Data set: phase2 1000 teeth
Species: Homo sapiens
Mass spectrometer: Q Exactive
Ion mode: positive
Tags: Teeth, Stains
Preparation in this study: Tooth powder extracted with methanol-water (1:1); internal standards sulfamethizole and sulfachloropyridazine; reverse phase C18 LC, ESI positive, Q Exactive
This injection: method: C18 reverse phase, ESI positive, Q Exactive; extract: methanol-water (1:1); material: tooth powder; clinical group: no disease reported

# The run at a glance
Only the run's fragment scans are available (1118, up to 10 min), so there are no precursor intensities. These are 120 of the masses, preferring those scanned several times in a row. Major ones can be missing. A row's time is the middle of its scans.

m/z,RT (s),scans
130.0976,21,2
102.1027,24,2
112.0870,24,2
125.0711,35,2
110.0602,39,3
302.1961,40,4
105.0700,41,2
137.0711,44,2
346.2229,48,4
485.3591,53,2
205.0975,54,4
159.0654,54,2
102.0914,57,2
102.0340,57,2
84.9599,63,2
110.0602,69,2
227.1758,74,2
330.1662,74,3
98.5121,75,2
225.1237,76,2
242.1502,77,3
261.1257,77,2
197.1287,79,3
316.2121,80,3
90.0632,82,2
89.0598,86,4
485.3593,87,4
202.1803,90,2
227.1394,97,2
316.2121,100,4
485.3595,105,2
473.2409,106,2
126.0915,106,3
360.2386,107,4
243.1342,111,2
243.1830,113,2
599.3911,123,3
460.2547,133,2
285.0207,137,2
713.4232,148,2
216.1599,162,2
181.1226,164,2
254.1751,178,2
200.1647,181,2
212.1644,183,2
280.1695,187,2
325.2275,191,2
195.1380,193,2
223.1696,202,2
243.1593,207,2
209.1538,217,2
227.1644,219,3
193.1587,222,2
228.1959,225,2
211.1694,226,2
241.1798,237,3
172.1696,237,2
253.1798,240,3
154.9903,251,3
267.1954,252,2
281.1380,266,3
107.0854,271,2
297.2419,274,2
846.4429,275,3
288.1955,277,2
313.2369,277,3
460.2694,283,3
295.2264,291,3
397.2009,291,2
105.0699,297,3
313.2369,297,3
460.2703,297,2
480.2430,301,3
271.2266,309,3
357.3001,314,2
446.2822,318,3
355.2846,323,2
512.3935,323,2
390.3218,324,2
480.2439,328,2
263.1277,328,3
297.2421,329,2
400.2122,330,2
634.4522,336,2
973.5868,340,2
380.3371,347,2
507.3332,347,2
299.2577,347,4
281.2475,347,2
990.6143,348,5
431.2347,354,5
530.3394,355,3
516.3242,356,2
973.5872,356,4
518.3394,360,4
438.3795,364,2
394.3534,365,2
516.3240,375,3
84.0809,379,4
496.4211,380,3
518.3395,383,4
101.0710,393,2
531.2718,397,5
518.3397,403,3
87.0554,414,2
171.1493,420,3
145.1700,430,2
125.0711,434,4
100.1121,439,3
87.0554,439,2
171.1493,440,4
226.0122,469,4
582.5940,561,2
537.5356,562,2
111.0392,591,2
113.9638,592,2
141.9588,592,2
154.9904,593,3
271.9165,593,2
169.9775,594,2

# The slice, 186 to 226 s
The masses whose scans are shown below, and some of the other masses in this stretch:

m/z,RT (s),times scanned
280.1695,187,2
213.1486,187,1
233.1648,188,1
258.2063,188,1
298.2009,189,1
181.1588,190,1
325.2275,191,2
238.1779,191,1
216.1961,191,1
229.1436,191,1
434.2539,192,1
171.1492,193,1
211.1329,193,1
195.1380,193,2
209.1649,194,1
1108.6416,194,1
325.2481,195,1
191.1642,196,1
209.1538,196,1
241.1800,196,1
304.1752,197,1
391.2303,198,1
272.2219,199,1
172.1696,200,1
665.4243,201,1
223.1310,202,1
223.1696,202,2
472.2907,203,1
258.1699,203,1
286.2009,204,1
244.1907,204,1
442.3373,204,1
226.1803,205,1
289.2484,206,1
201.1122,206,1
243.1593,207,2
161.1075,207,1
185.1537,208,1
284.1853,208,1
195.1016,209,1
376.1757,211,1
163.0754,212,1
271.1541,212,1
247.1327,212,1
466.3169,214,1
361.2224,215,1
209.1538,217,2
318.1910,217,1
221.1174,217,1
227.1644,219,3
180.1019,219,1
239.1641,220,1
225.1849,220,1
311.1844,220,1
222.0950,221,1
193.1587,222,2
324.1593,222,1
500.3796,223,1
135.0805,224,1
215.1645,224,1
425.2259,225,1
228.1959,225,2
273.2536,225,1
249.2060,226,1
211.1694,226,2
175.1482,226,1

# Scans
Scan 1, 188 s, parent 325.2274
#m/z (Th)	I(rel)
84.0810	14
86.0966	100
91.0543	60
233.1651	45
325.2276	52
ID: Denatonium, C21H29N2O, [M]+, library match (level 2). SMILES c1(C[N+](CC)(CC)CC(=O)Nc2c(C)cccc2C)ccccc1 Isomers are not excluded.
Peaks:
84.0810: C5H10N+
86.0966: C5H12N+
91.0543: C7H7+ benzyl/tropylium
233.1651: C14H21N2O+ (C7H8 lost)
325.2276: C21H29N2O+ precursor

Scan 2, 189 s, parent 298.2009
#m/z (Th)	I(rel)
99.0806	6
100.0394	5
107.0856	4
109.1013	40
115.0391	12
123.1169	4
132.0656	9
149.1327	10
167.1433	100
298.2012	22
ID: Best ion formula, uncertain: C16H28NO4+. Confidence 0.85.
Peaks:
99.0806: C6H11O+ (C10H17NO3 lost)
100.0394: C4H6NO2+ (C12H22O2 lost)
109.1013: C8H13+ (C8H15NO4 lost)
115.0391: C5H7O3+ (C11H21NO lost)
132.0656: C5H10NO3+ (C11H18O lost)
149.1327: C11H17+ (C5H11NO4 lost)
167.1433: C11H19O+ (C5H9NO3 lost)
298.2012: C16H28NO4+ precursor

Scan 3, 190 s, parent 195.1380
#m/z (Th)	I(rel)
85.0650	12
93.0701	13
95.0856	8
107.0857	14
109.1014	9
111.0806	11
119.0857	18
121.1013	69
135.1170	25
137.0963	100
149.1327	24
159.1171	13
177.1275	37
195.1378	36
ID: Composition C12H19O2+; not identified further. Confidence 1.00.
Peaks:
85.0650: C5H9O+ (C7H10O lost)
93.0701: C7H9+ (C5H10O2 lost)
95.0856: C7H11+ (C5H8O2 lost)
107.0857: C8H11+ (C4H8O2 lost)
109.1014: C8H13+ (C4H6O2 lost)
111.0806: C7H11O+ (C5H8O lost)
119.0857: C9H11+ (C3H8O2 lost)
121.1013: C9H13+ (C3H6O2 lost)
135.1170: C10H15+ (C2H4O2 lost)
137.0963: C9H13O+ (C3H6O lost)
149.1327: C11H17+ (CH2O2 lost)
159.1171: C12H15+ (2 H2O lost)
177.1275: C12H17O+ (H2O lost)
195.1378: C12H19O2+ precursor

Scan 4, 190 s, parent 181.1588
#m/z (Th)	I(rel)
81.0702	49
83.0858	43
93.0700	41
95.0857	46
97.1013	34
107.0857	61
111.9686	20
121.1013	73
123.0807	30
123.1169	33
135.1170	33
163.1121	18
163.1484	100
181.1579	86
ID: Composition C12H21O+; not identified further. Confidence 1.00.
Peaks:
81.0702: C6H9+ (C6H12O lost)
83.0858: C6H11+ (C6H10O lost)
93.0700: C7H9+ (C5H12O lost)
95.0857: C7H11+ (C5H10O lost)
97.1013: C7H13+ (C5H8O lost)
107.0857: C8H11+ (C4H10O lost)
121.1013: C9H13+ (C3H8O lost)
123.0807: C8H11O+ (C4H10 lost)
123.1169: C9H15+ (C3H6O lost)
135.1170: C10H15+ (C2H6O lost)
163.1484: C12H19+ (H2O lost)
181.1579: C12H21O+ precursor

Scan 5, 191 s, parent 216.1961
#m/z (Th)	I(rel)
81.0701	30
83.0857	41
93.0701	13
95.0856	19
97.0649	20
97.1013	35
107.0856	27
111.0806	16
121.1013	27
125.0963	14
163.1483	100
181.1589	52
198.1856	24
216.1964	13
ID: Composition C12H26NO2+; not identified further. Confidence 1.00.
Peaks:
81.0701: C6H9+
83.0857: C6H11+ (C6H15NO2 lost)
93.0701: C7H9+
95.0856: C7H11+
97.0649: C6H9O+
97.1013: C7H13+ (C5H13NO2 lost)
107.0856: C8H11+
111.0806: C7H11O+
121.1013: C9H13+
163.1483: C12H19+ (2 H2O + NH3 lost)
181.1589: C12H21O+ (H2O + NH3 lost)
198.1856: C12H24NO+ (H2O lost)
216.1964: C12H26NO2+ precursor

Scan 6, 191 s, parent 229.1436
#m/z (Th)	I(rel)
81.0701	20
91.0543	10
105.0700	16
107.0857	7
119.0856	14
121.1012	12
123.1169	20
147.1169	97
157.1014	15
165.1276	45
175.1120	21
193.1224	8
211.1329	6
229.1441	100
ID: Tentative: FA 12:2;O2 (C12H20O4, [M+H]+).
Peaks:
81.0701: C6H9+ (C6H12O4 lost)
91.0543: C7H7+
105.0700: C8H9+
107.0857: C8H11+ (C4H10O4 lost)
119.0856: C9H11+
121.1012: C9H13+ (C3H8O4 lost)
123.1169: C9H15+ (C3H6O4 lost)
147.1169: C11H15+
157.1014: C12H13+
165.1276: C11H17O+ (CH2O2 + H2O lost)
175.1120: C12H15O+ (3 H2O lost)
193.1224: C12H17O2+ (2 H2O lost)
229.1441: C12H21O4+ precursor

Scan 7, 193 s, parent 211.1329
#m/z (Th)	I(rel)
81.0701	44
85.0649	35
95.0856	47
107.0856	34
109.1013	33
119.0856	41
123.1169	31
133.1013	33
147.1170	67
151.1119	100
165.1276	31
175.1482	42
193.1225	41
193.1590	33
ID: Comes out with scan 6, and the two masses fit one molecule, C12H20O4, as [M+H]+ there and [M+H-H2O]+ here. The ion is then C12H19O3+.
Peaks:
81.0701: C6H9+ (C6H10O3 lost)
85.0649: C5H9O+ (C7H10O2 lost)
95.0856: C7H11+ (C5H8O3 lost)
107.0856: C8H11+ (C4H8O3 lost)
109.1013: C8H13+ (C4H6O3 lost)
119.0856: C9H11+ (C3H8O3 lost)
123.1169: C9H15+ (C3H4O3 lost)
133.1013: C10H13+ (C2H6O3 lost)
147.1170: C11H15+ (CH2O2 + H2O lost)
151.1119: C10H15O+ (C2H4O2 lost)
165.1276: C11H17O+ (CH2O2 lost)
193.1225: C12H17O2+ (H2O lost)

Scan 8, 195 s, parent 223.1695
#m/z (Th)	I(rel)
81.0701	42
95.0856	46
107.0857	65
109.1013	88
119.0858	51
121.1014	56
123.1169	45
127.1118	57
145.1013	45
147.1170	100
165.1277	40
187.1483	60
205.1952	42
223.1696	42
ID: Composition C14H23O2+; not identified further. Confidence 1.00.
Peaks:
81.0701: C6H9+ (C8H14O2 lost)
95.0856: C7H11+ (C7H12O2 lost)
107.0857: C8H11+ (C6H12O2 lost)
109.1013: C8H13+ (C6H10O2 lost)
119.0858: C9H11+ (C5H12O2 lost)
121.1014: C9H13+ (C5H10O2 lost)
123.1169: C9H15+ (C5H8O2 lost)
127.1118: C8H15O+ (C6H8O lost)
145.1013: C11H13+
147.1170: C11H15+ (C3H8O2 lost)
165.1277: C11H17O+ (C3H6O lost)
187.1483: C14H19+ (2 H2O lost)
223.1696: C14H23O2+ precursor

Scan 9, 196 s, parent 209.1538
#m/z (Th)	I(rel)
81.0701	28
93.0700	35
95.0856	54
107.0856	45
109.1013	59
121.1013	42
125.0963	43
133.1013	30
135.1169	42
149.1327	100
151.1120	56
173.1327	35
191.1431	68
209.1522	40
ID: Composition C13H21O2+; not identified further. Confidence 1.00.
Peaks:
81.0701: C6H9+ (C7H12O2 lost)
93.0700: C7H9+ (C6H12O2 lost)
95.0856: C7H11+ (C6H10O2 lost)
107.0856: C8H11+ (C5H10O2 lost)
109.1013: C8H13+ (C5H8O2 lost)
121.1013: C9H13+ (C4H8O2 lost)
125.0963: C8H13O+ (C5H8O lost)
133.1013: C10H13+ (C3H8O2 lost)
135.1169: C10H15+ (C3H6O2 lost)
149.1327: C11H17+ (C2H4O2 lost)
151.1120: C10H15O+ (C3H6O lost)
173.1327: C13H17+ (2 H2O lost)
191.1431: C13H19O+ (H2O lost)
209.1522: C13H21O2+ precursor

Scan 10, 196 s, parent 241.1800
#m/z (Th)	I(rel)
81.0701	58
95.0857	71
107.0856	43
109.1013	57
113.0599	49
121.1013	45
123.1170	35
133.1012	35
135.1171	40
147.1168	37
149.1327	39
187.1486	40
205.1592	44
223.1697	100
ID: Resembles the [M+H]+ spectrum of FA 18:2;O (m/z 297.2424); the precursor differs by -C4H8. So [M+H]+ of C14H24O3. Treat the relationship as a lead only.
Peaks:
81.0701: C6H9+ (C8H16O3 lost)
95.0857: C7H11+ (C7H14O3 lost)
107.0856: C8H11+ (C6H14O3 lost)
109.1013: C8H13+ (C6H12O3 lost)
121.1013: C9H13+ (C5H12O3 lost)
123.1170: C9H15+ (C5H10O3 lost)
135.1171: C10H15+ (C4H10O3 lost)
147.1168: C11H15+
149.1327: C11H17+ (C3H8O3 lost)
187.1486: C14H19+ (3 H2O lost)
205.1592: C14H21O+ (2 H2O lost)
223.1697: C14H23O2+ (H2O lost)

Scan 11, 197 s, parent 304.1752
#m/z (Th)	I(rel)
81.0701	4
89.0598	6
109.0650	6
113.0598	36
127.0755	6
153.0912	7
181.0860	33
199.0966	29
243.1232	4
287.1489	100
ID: Best ion formula, uncertain: C14H26NO6+. Confidence 0.62.
Peaks:
89.0598: C4H9O2+
109.0650: C7H9O+ (C7H17NO5 lost)
113.0598: C6H9O2+ (C8H17NO4 lost)
127.0755: C7H11O2+ (C7H15NO4 lost)
153.0912: C9H13O2+ (C5H13NO4 lost)
199.0966: C10H15O4+ (C4H11NO2 lost)
287.1489: C14H23O6+ (NH3 lost)

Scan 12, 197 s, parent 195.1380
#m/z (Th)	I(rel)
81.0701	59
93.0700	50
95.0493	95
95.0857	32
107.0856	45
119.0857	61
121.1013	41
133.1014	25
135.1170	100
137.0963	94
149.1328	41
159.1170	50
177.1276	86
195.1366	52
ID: Composition C12H19O2+; not identified further. Confidence 1.00.
Peaks:
81.0701: C6H9+ (C6H10O2 lost)
93.0700: C7H9+ (C5H10O2 lost)
95.0493: C6H7O+ (C6H12O lost)
95.0857: C7H11+ (C5H8O2 lost)
107.0856: C8H11+ (C4H8O2 lost)
119.0857: C9H11+ (C3H8O2 lost)
121.1013: C9H13+ (C3H6O2 lost)
133.1014: C10H13+ (C2H6O2 lost)
135.1170: C10H15+ (C2H4O2 lost)
137.0963: C9H13O+ (C3H6O lost)
149.1328: C11H17+ (CH2O2 lost)
159.1170: C12H15+ (2 H2O lost)
177.1276: C12H17O+ (H2O lost)
195.1366: C12H19O2+ precursor

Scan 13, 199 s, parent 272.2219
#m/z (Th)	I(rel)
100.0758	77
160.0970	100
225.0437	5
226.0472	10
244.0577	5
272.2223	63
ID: Ion C15H30NO3+, likely [M+H]+ of C15H29NO3; structure open. Confidence 0.95.
Peaks:
100.0758: C5H10NO+ (C10H20O2 lost)
160.0970: C7H14NO3+ (C8H16 lost)
272.2223: C15H30NO3+ precursor

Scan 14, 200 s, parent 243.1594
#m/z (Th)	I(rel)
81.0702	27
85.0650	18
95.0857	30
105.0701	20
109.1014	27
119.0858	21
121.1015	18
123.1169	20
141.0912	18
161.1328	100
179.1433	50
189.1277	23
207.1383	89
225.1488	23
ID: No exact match. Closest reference: Dodecanedioic acid, O=C(O)CCCCCCCCCCC(=O)O ([M+H]+ 231.1591), shifted by +12.0000 (+C). Likely C13H22O4, observed as [M+H]+. The link is tentative.
Peaks:
81.0702: C6H9+ (C7H14O4 lost)
85.0650: C5H9O+ (C8H14O3 lost)
95.0857: C7H11+ (C6H12O4 lost)
105.0701: C8H9+
109.1014: C8H13+ (C5H10O4 lost)
119.0858: C9H11+
121.1015: C9H13+ (C4H10O4 lost)
123.1169: C9H15+ (C4H8O4 lost)
141.0912: C8H13O2+ (C5H10O2 lost)
161.1328: C12H17+
179.1433: C12H19O+ (CH2O2 + H2O lost)
189.1277: C13H17O+ (3 H2O lost)
207.1383: C13H19O2+ (2 H2O lost)
225.1488: C13H21O3+ (H2O lost)

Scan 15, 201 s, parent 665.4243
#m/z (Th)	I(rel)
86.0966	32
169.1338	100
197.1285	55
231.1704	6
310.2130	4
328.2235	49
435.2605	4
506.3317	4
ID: Ion C33H57N6O8+, likely [M+H]+ of C33H56N6O8; structure open. Confidence 0.98. Class: Polypeptides.
Peaks:
86.0966: C5H12N+
169.1338: C9H17N2O+
197.1285: C10H17N2O2+
231.1704: C11H23N2O3+
310.2130: C16H28N3O3+
328.2235: C16H30N3O4+
435.2605: C22H35N4O5+

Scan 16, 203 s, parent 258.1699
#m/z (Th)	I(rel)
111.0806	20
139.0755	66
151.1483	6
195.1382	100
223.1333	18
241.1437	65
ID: Composition C13H24NO4+; not identified further. Confidence 1.00.
Peaks:
111.0806: C7H11O+ (C6H13NO3 lost)
139.0755: C8H11O2+ (C5H13NO2 lost)
151.1483: C11H19+ (C2H5NO4 lost)
195.1382: C12H19O2+ (CH5NO2 lost)
223.1333: C13H19O3+ (H2O + NH3 lost)
241.1437: C13H21O4+ (NH3 lost)

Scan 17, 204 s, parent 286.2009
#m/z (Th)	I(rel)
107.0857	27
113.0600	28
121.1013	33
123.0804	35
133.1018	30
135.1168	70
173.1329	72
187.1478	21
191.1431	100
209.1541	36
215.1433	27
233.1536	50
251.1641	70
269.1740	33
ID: Composition C15H28NO4+; not identified further. Confidence 1.00.
Peaks:
107.0857: C8H11+ (C7H17NO4 lost)
113.0600: C6H9O2+ (C9H19NO2 lost)
121.1013: C9H13+ (C6H15NO4 lost)
123.0804: C8H11O+ (C7H17NO3 lost)
133.1018: C10H13+
135.1168: C10H15+ (C5H13NO4 lost)
173.1329: C13H17+
187.1478: C14H19+
191.1431: C13H19O+
209.1541: C13H21O2+ (C2H7NO2 lost)
215.1433: C15H19O+
233.1536: C15H21O2+ (2 H2O + NH3 lost)
251.1641: C15H23O3+ (H2O + NH3 lost)
269.1740: C15H25O4+ (NH3 lost)

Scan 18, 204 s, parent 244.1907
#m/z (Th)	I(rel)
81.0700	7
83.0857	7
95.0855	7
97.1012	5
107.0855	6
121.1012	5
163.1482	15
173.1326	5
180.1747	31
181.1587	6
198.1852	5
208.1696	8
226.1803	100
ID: Ion C13H26NO3+, likely [M+H]+ of C13H25NO3; structure open. Confidence 0.99. Class: Fatty Acyls.
Peaks:
81.0700: C6H9+ (C7H17NO3 lost)
83.0857: C6H11+ (C7H15NO3 lost)
95.0855: C7H11+ (C6H15NO3 lost)
97.1012: C7H13+ (C6H13NO3 lost)
107.0855: C8H11+
121.1012: C9H13+
163.1482: C12H19+
173.1326: C13H17+
180.1747: C12H22N+ (CH2O2 + H2O lost)
181.1587: C12H21O+ (CH5NO2 lost)
198.1852: C12H24NO+ (CH2O2 lost)
208.1696: C13H22NO+ (2 H2O lost)
226.1803: C13H24NO2+ (H2O lost)
Possible structures for C13H25NO3 [M+H]+ (probability):
0.21 13-amino-13-oxotridecanoic acid, NC(=O)CCCCCCCCCCCC(=O)O (in silico)
0.79 not listed

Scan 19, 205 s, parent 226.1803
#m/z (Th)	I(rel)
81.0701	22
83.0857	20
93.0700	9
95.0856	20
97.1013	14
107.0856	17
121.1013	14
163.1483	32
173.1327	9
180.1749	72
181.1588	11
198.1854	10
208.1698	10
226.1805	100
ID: Comes out with scan 18, and the two masses fit one molecule, C13H25NO3, as [M+H]+ there and [M+H-H2O]+ here. The ion is then C13H24NO2+.
Peaks:
81.0701: C6H9+ (C7H15NO2 lost)
83.0857: C6H11+ (C7H13NO2 lost)
93.0700: C7H9+ (C6H15NO2 lost)
95.0856: C7H11+ (C6H13NO2 lost)
97.1013: C7H13+ (C6H11NO2 lost)
107.0856: C8H11+ (C5H13NO2 lost)
121.1013: C9H13+ (C4H11NO2 lost)
163.1483: C12H19+ (CH5NO2 lost)
173.1327: C13H17+ (2 H2O + NH3 lost)
180.1749: C12H22N+ (CH2O2 lost)
181.1588: C12H21O+ (CH3NO lost)
208.1698: C13H22NO+ (H2O lost)
226.1805: C13H24NO2+ precursor

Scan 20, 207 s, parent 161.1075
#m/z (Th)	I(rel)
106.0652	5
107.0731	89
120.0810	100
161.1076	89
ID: Composition C10H13N2+; not identified further. Confidence 1.00.
Peaks:
106.0652: C7H8N+ (C3H5N lost)
107.0731: C7H9N+•
120.0810: C8H10N+ (C2H3N lost)
161.1076: C10H13N2+ precursor

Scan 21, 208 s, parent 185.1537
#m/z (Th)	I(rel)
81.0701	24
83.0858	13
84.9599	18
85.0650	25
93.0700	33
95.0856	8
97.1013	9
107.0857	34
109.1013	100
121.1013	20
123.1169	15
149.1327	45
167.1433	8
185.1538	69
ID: Ion C11H21O2+, likely [M+H]+ of C11H20O2; structure open. Confidence 0.91.
Peaks:
81.0701: C6H9+ (C5H12O2 lost)
83.0858: C6H11+ (C5H10O2 lost)
85.0650: C5H9O+ (C6H12O lost)
93.0700: C7H9+
95.0856: C7H11+ (C4H10O2 lost)
97.1013: C7H13+ (C4H8O2 lost)
107.0857: C8H11+
109.1013: C8H13+ (C3H8O2 lost)
121.1013: C9H13+
123.1169: C9H15+ (C2H6O2 lost)
149.1327: C11H17+ (2 H2O lost)
167.1433: C11H19O+ (H2O lost)
185.1538: C11H21O2+ precursor

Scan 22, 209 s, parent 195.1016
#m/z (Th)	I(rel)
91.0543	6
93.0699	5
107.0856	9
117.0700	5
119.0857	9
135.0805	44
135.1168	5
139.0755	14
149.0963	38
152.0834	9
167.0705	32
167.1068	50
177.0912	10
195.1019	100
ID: Ion C11H15O3+, likely [M+H]+ of C11H14O3; structure open. Confidence 0.85.
Peaks:
91.0543: C7H7+ (C4H8O3 lost)
93.0699: C7H9+ (C4H6O3 lost)
107.0856: C8H11+ (C3H4O3 lost)
117.0700: C9H9+ (C2H6O3 lost)
119.0857: C9H11+ (C2H4O3 lost)
135.0805: C9H11O+ (C2H4O2 lost)
139.0755: C8H11O2+ (C3H4O lost)
149.0963: C10H13O+ (CH2O2 lost)
152.0834: C9H12O2+•
167.0705: C9H11O3+ (C2H4 lost)
167.1068: C10H15O2+ (CO lost)
177.0912: C11H13O2+ (H2O lost)
195.1019: C11H15O3+ precursor

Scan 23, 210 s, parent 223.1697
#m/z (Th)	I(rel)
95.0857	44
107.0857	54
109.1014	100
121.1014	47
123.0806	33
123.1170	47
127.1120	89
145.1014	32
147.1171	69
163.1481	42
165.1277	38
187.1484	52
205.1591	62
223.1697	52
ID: Ion C14H23O2+, likely [M+H]+ of C14H22O2; structure open. Confidence 0.76.
Peaks:
95.0857: C7H11+ (C7H12O2 lost)
107.0857: C8H11+ (C6H12O2 lost)
109.1014: C8H13+ (C6H10O2 lost)
121.1014: C9H13+ (C5H10O2 lost)
123.0806: C8H11O+ (C6H12O lost)
123.1170: C9H15+ (C5H8O2 lost)
127.1120: C8H15O+ (C6H8O lost)
145.1014: C11H13+
147.1171: C11H15+ (C3H8O2 lost)
163.1481: C12H19+ (C2H4O2 lost)
165.1277: C11H17O+ (C3H6O lost)
187.1484: C14H19+ (2 H2O lost)
205.1591: C14H21O+ (H2O lost)
223.1697: C14H23O2+ precursor

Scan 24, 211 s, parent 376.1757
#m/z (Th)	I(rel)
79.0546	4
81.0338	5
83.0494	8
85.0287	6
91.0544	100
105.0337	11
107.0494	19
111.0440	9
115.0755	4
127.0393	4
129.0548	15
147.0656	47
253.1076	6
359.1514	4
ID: Ion C20H26NO6+, likely [M+NH4]+ of C20H22O6; structure open. Confidence 0.99.
Peaks:
81.0338: C5H5O+
83.0494: C5H7O+
85.0287: C4H5O2+
91.0544: C7H7+
105.0337: C7H5O+
107.0494: C7H7O+
111.0440: C6H7O2+
115.0755: C6H11O2+
129.0548: C6H9O3+
147.0656: C6H11O4+
253.1076: C13H17O5+ (C7H9NO lost)
Possible structures for C20H22O6 [M+NH4]+ (probability):
0.15 OCC(O)C1OC(c2ccccc2)OC2COC(c3ccccc3)OC21
0.09 OCC1OC(c2ccccc2)OC2C(CO)OC(c3ccccc3)OC12
0.06 OCC1OC(c2ccccc2)OCC(O)C2OC(c3ccccc3)OC12
0.05 OC1COC(c2ccccc2)OCC2OC(c3ccccc3)OC2C1O
0.05 OC1COC(c2ccccc2)OC(C2COC(c3ccccc3)O2)C1O
0.60 not listed

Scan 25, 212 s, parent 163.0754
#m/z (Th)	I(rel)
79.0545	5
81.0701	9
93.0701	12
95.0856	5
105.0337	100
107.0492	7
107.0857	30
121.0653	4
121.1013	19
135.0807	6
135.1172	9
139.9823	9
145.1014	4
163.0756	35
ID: Composition C10H11O2+; not identified further. Confidence 1.00.
Peaks:
79.0545: C6H7+ (C4H4O2 lost)
81.0701: C6H9+ (C4H2O2 lost)
93.0701: C7H9+ (C3H2O2 lost)
105.0337: C7H5O+ (C3H6O lost)
107.0492: C7H7O+ (C3H4O lost)
107.0857: C8H11+ (C2O2 lost)
121.0653: C8H9O+ (C2H2O lost)
135.0807: C9H11O+ (CO lost)
163.0756: C10H11O2+ precursor

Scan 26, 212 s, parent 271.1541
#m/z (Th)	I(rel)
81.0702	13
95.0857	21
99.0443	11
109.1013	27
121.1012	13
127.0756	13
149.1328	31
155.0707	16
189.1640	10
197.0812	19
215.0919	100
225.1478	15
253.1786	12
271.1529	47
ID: Composition C14H23O5+; not identified further. Confidence 0.92.
Peaks:
81.0702: C6H9+ (C8H14O5 lost)
95.0857: C7H11+ (C7H12O5 lost)
99.0443: C5H7O2+ (C9H16O3 lost)
109.1013: C8H13+ (C6H10O5 lost)
121.1012: C9H13+ (C5H10O5 lost)
127.0756: C7H11O2+ (C7H12O3 lost)
149.1328: C11H17+ (C3H6O5 lost)
155.0707: C8H11O3+ (C6H12O2 lost)
197.0812: C10H13O4+ (C4H10O lost)
215.0919: C10H15O5+ (C4H8 lost)
271.1529: C14H23O5+ precursor

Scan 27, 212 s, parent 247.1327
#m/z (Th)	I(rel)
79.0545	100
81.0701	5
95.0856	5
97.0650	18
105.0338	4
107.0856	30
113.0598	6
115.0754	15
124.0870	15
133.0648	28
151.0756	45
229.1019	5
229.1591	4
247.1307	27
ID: Composition C15H19O3+; not identified further. Confidence 1.00. Class: Benzene and substituted derivatives.
Peaks:
79.0545: C6H7+ (C9H12O3 lost)
81.0701: C6H9+ (C9H10O3 lost)
95.0856: C7H11+ (C8H8O3 lost)
97.0650: C6H9O+ (C9H10O2 lost)
107.0856: C8H11+ (C7H8O3 lost)
113.0598: C6H9O2+ (C9H10O lost)
115.0754: C6H11O2+ (C9H8O lost)
133.0648: C9H9O+ (C6H10O2 lost)
151.0756: C9H11O2+ (C6H8O lost)
247.1307: C15H19O3+ precursor

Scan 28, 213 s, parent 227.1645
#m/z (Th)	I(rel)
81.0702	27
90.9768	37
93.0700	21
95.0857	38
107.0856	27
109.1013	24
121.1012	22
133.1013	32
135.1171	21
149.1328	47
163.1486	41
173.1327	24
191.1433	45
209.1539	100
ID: Composition C13H23O3+; not identified further. Confidence 1.00.
Peaks:
81.0702: C6H9+ (C7H14O3 lost)
93.0700: C7H9+ (C6H14O3 lost)
95.0857: C7H11+ (C6H12O3 lost)
107.0856: C8H11+ (C5H12O3 lost)
109.1013: C8H13+ (C5H10O3 lost)
121.1012: C9H13+ (C4H10O3 lost)
133.1013: C10H13+
135.1171: C10H15+ (C3H8O3 lost)
149.1328: C11H17+ (C2H6O3 lost)
163.1486: C12H19+ (CH2O2 + H2O lost)
173.1327: C13H17+ (3 H2O lost)
191.1433: C13H19O+ (2 H2O lost)
209.1539: C13H21O2+ (H2O lost)

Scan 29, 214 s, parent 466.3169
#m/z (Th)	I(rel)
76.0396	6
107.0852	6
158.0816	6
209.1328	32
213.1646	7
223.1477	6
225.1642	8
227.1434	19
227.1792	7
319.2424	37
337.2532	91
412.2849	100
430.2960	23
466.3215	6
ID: Putatively glycocholic acid (C26H43NO6, [M+H]+): CC(CCC(=O)NCC(=O)O)C1CCC2C3C(O)CC4CC(O)CCC4(C)C3CC(O)C12C.
Peaks:
76.0396: C2H6NO2+
158.0816: C7H12NO3+ (*C(C)CCC(=O)NCC(=O)O)
209.1328: C16H17+
213.1646: C16H21+
227.1434: C16H19O+
227.1792: C17H23+
319.2424: C24H31+
337.2532: C24H33O+
412.2849: C26H38NO3+ (3 H2O lost)
430.2960: C26H40NO4+ (2 H2O lost)
466.3215: C26H44NO6+ precursor

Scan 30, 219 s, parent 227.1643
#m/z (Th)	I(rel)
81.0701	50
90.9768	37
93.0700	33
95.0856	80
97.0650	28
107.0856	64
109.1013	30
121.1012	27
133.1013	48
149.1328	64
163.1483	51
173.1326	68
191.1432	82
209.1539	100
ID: Composition C13H23O3+; not identified further. Confidence 1.00.
Peaks:
81.0701: C6H9+ (C7H14O3 lost)
93.0700: C7H9+ (C6H14O3 lost)
95.0856: C7H11+ (C6H12O3 lost)
97.0650: C6H9O+ (C7H14O2 lost)
107.0856: C8H11+ (C5H12O3 lost)
109.1013: C8H13+ (C5H10O3 lost)
121.1012: C9H13+ (C4H10O3 lost)
133.1013: C10H13+
149.1328: C11H17+ (C2H6O3 lost)
163.1483: C12H19+ (CH2O2 + H2O lost)
173.1326: C13H17+ (3 H2O lost)
191.1432: C13H19O+ (2 H2O lost)
209.1539: C13H21O2+ (H2O lost)

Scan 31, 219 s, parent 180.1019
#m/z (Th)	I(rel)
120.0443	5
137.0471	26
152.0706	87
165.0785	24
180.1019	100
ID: Composition C10H14NO2+; not identified further. Confidence 1.00. Class: Benzene and substituted derivatives.
Peaks:
120.0443: C7H6NO+ (C3H8O lost)
137.0471: C7H7NO2+•
152.0706: C8H10NO2+ (C2H4 lost)
165.0785: C9H11NO2+•
180.1019: C10H14NO2+ precursor

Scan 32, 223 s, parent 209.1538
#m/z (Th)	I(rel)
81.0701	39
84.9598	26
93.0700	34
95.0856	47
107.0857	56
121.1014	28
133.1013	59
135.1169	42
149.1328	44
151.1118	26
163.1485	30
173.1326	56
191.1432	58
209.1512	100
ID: Composition C13H21O2+; not identified further. Confidence 1.00.
Peaks:
81.0701: C6H9+ (C7H12O2 lost)
93.0700: C7H9+ (C6H12O2 lost)
95.0856: C7H11+ (C6H10O2 lost)
107.0857: C8H11+ (C5H10O2 lost)
121.1014: C9H13+ (C4H8O2 lost)
133.1013: C10H13+ (C3H8O2 lost)
135.1169: C10H15+ (C3H6O2 lost)
149.1328: C11H17+ (C2H4O2 lost)
151.1118: C10H15O+ (C3H6O lost)
163.1485: C12H19+ (CH2O2 lost)
173.1326: C13H17+ (2 H2O lost)
191.1432: C13H19O+ (H2O lost)

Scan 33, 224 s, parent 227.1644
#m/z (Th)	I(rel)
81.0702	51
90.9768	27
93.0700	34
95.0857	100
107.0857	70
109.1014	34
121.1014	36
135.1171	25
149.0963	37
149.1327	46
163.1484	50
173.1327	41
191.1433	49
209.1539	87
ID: Composition C13H23O3+; not identified further. Confidence 1.00.
Peaks:
81.0702: C6H9+ (C7H14O3 lost)
93.0700: C7H9+ (C6H14O3 lost)
95.0857: C7H11+ (C6H12O3 lost)
107.0857: C8H11+ (C5H12O3 lost)
109.1014: C8H13+ (C5H10O3 lost)
121.1014: C9H13+ (C4H10O3 lost)
135.1171: C10H15+ (C3H8O3 lost)
149.0963: C10H13O+
149.1327: C11H17+ (C2H6O3 lost)
163.1484: C12H19+ (CH2O2 + H2O lost)
173.1327: C13H17+ (3 H2O lost)
191.1433: C13H19O+ (2 H2O lost)
209.1539: C13H21O2+ (H2O lost)

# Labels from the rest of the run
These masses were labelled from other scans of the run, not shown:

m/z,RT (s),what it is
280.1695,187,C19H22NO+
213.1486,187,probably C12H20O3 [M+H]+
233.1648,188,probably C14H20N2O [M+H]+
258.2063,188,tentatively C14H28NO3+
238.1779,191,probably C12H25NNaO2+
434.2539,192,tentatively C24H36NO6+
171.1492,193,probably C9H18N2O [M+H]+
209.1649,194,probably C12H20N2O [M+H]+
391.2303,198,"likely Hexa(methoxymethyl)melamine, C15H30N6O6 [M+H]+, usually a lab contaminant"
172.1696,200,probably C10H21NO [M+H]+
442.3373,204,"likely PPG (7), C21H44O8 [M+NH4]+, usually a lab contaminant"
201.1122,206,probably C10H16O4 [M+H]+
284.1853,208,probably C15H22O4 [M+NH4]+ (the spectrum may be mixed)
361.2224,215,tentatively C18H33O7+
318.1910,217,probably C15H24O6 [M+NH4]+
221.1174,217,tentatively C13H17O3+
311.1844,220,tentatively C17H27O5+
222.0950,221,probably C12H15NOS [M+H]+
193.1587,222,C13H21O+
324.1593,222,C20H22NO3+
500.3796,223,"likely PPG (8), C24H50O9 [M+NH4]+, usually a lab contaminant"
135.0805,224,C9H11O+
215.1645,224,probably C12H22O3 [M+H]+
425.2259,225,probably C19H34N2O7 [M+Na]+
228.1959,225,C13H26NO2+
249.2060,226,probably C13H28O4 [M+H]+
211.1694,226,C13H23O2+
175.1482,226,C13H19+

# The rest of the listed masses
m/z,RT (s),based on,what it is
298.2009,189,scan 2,tentatively C16H28NO4+
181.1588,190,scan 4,C12H21O+
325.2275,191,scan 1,"putatively Denatonium, C21H29N2O [M]+, usually a lab contaminant"
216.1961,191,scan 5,C12H26NO2+
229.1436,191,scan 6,"tentatively FA 12:2;O2 or an isomer, C12H20O4 [M+H]+"
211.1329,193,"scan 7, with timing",probably [M+H-H2O]+ of the molecule that gives 229.1436 (tentatively FA 12:2;O2 or an isomer)
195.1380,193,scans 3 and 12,C12H19O2+
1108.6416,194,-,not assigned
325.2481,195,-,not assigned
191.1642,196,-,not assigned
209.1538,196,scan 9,C13H21O2+
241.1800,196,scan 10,probably C14H24O3 [M+H]+
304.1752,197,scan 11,tentatively C14H26NO6+
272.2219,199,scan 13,probably C15H29NO3 [M+H]+
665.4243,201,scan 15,probably C33H56N6O8 [M+H]+
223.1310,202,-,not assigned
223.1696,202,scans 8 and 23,probably C14H22O2 [M+H]+
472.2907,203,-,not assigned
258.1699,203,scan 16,C13H24NO4+
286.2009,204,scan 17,C15H28NO4+
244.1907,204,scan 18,probably C13H25NO3 [M+H]+
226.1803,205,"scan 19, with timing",probably [M+H-H2O]+ of the molecule that gives 244.1907 (C13H25NO3)
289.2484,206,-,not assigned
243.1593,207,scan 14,probably C13H22O4 [M+H]+
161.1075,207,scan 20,C10H13N2+
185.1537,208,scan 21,probably C11H20O2 [M+H]+
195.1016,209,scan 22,probably C11H14O3 [M+H]+
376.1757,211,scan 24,probably C20H22O6 [M+NH4]+
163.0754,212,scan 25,C10H11O2+
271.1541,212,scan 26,C14H23O5+
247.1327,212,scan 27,C15H19O3+
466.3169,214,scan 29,"putatively glycocholic acid, C26H43NO6 [M+H]+"
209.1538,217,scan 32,C13H21O2+
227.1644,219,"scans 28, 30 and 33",C13H23O3+
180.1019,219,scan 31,C10H14NO2+
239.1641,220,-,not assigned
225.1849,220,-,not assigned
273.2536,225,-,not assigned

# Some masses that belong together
- At 191 s, 2 masses probably come from one molecule, tentatively FA 12:2;O2 or an isomer (C12H20O4): 229.1436 [M+H]+ and 211.1329 [M+H-H2O]+.
- At 204 s, 2 masses probably come from one molecule, C13H25NO3: 244.1907 [M+H]+ and 226.1803 [M+H-H2O]+.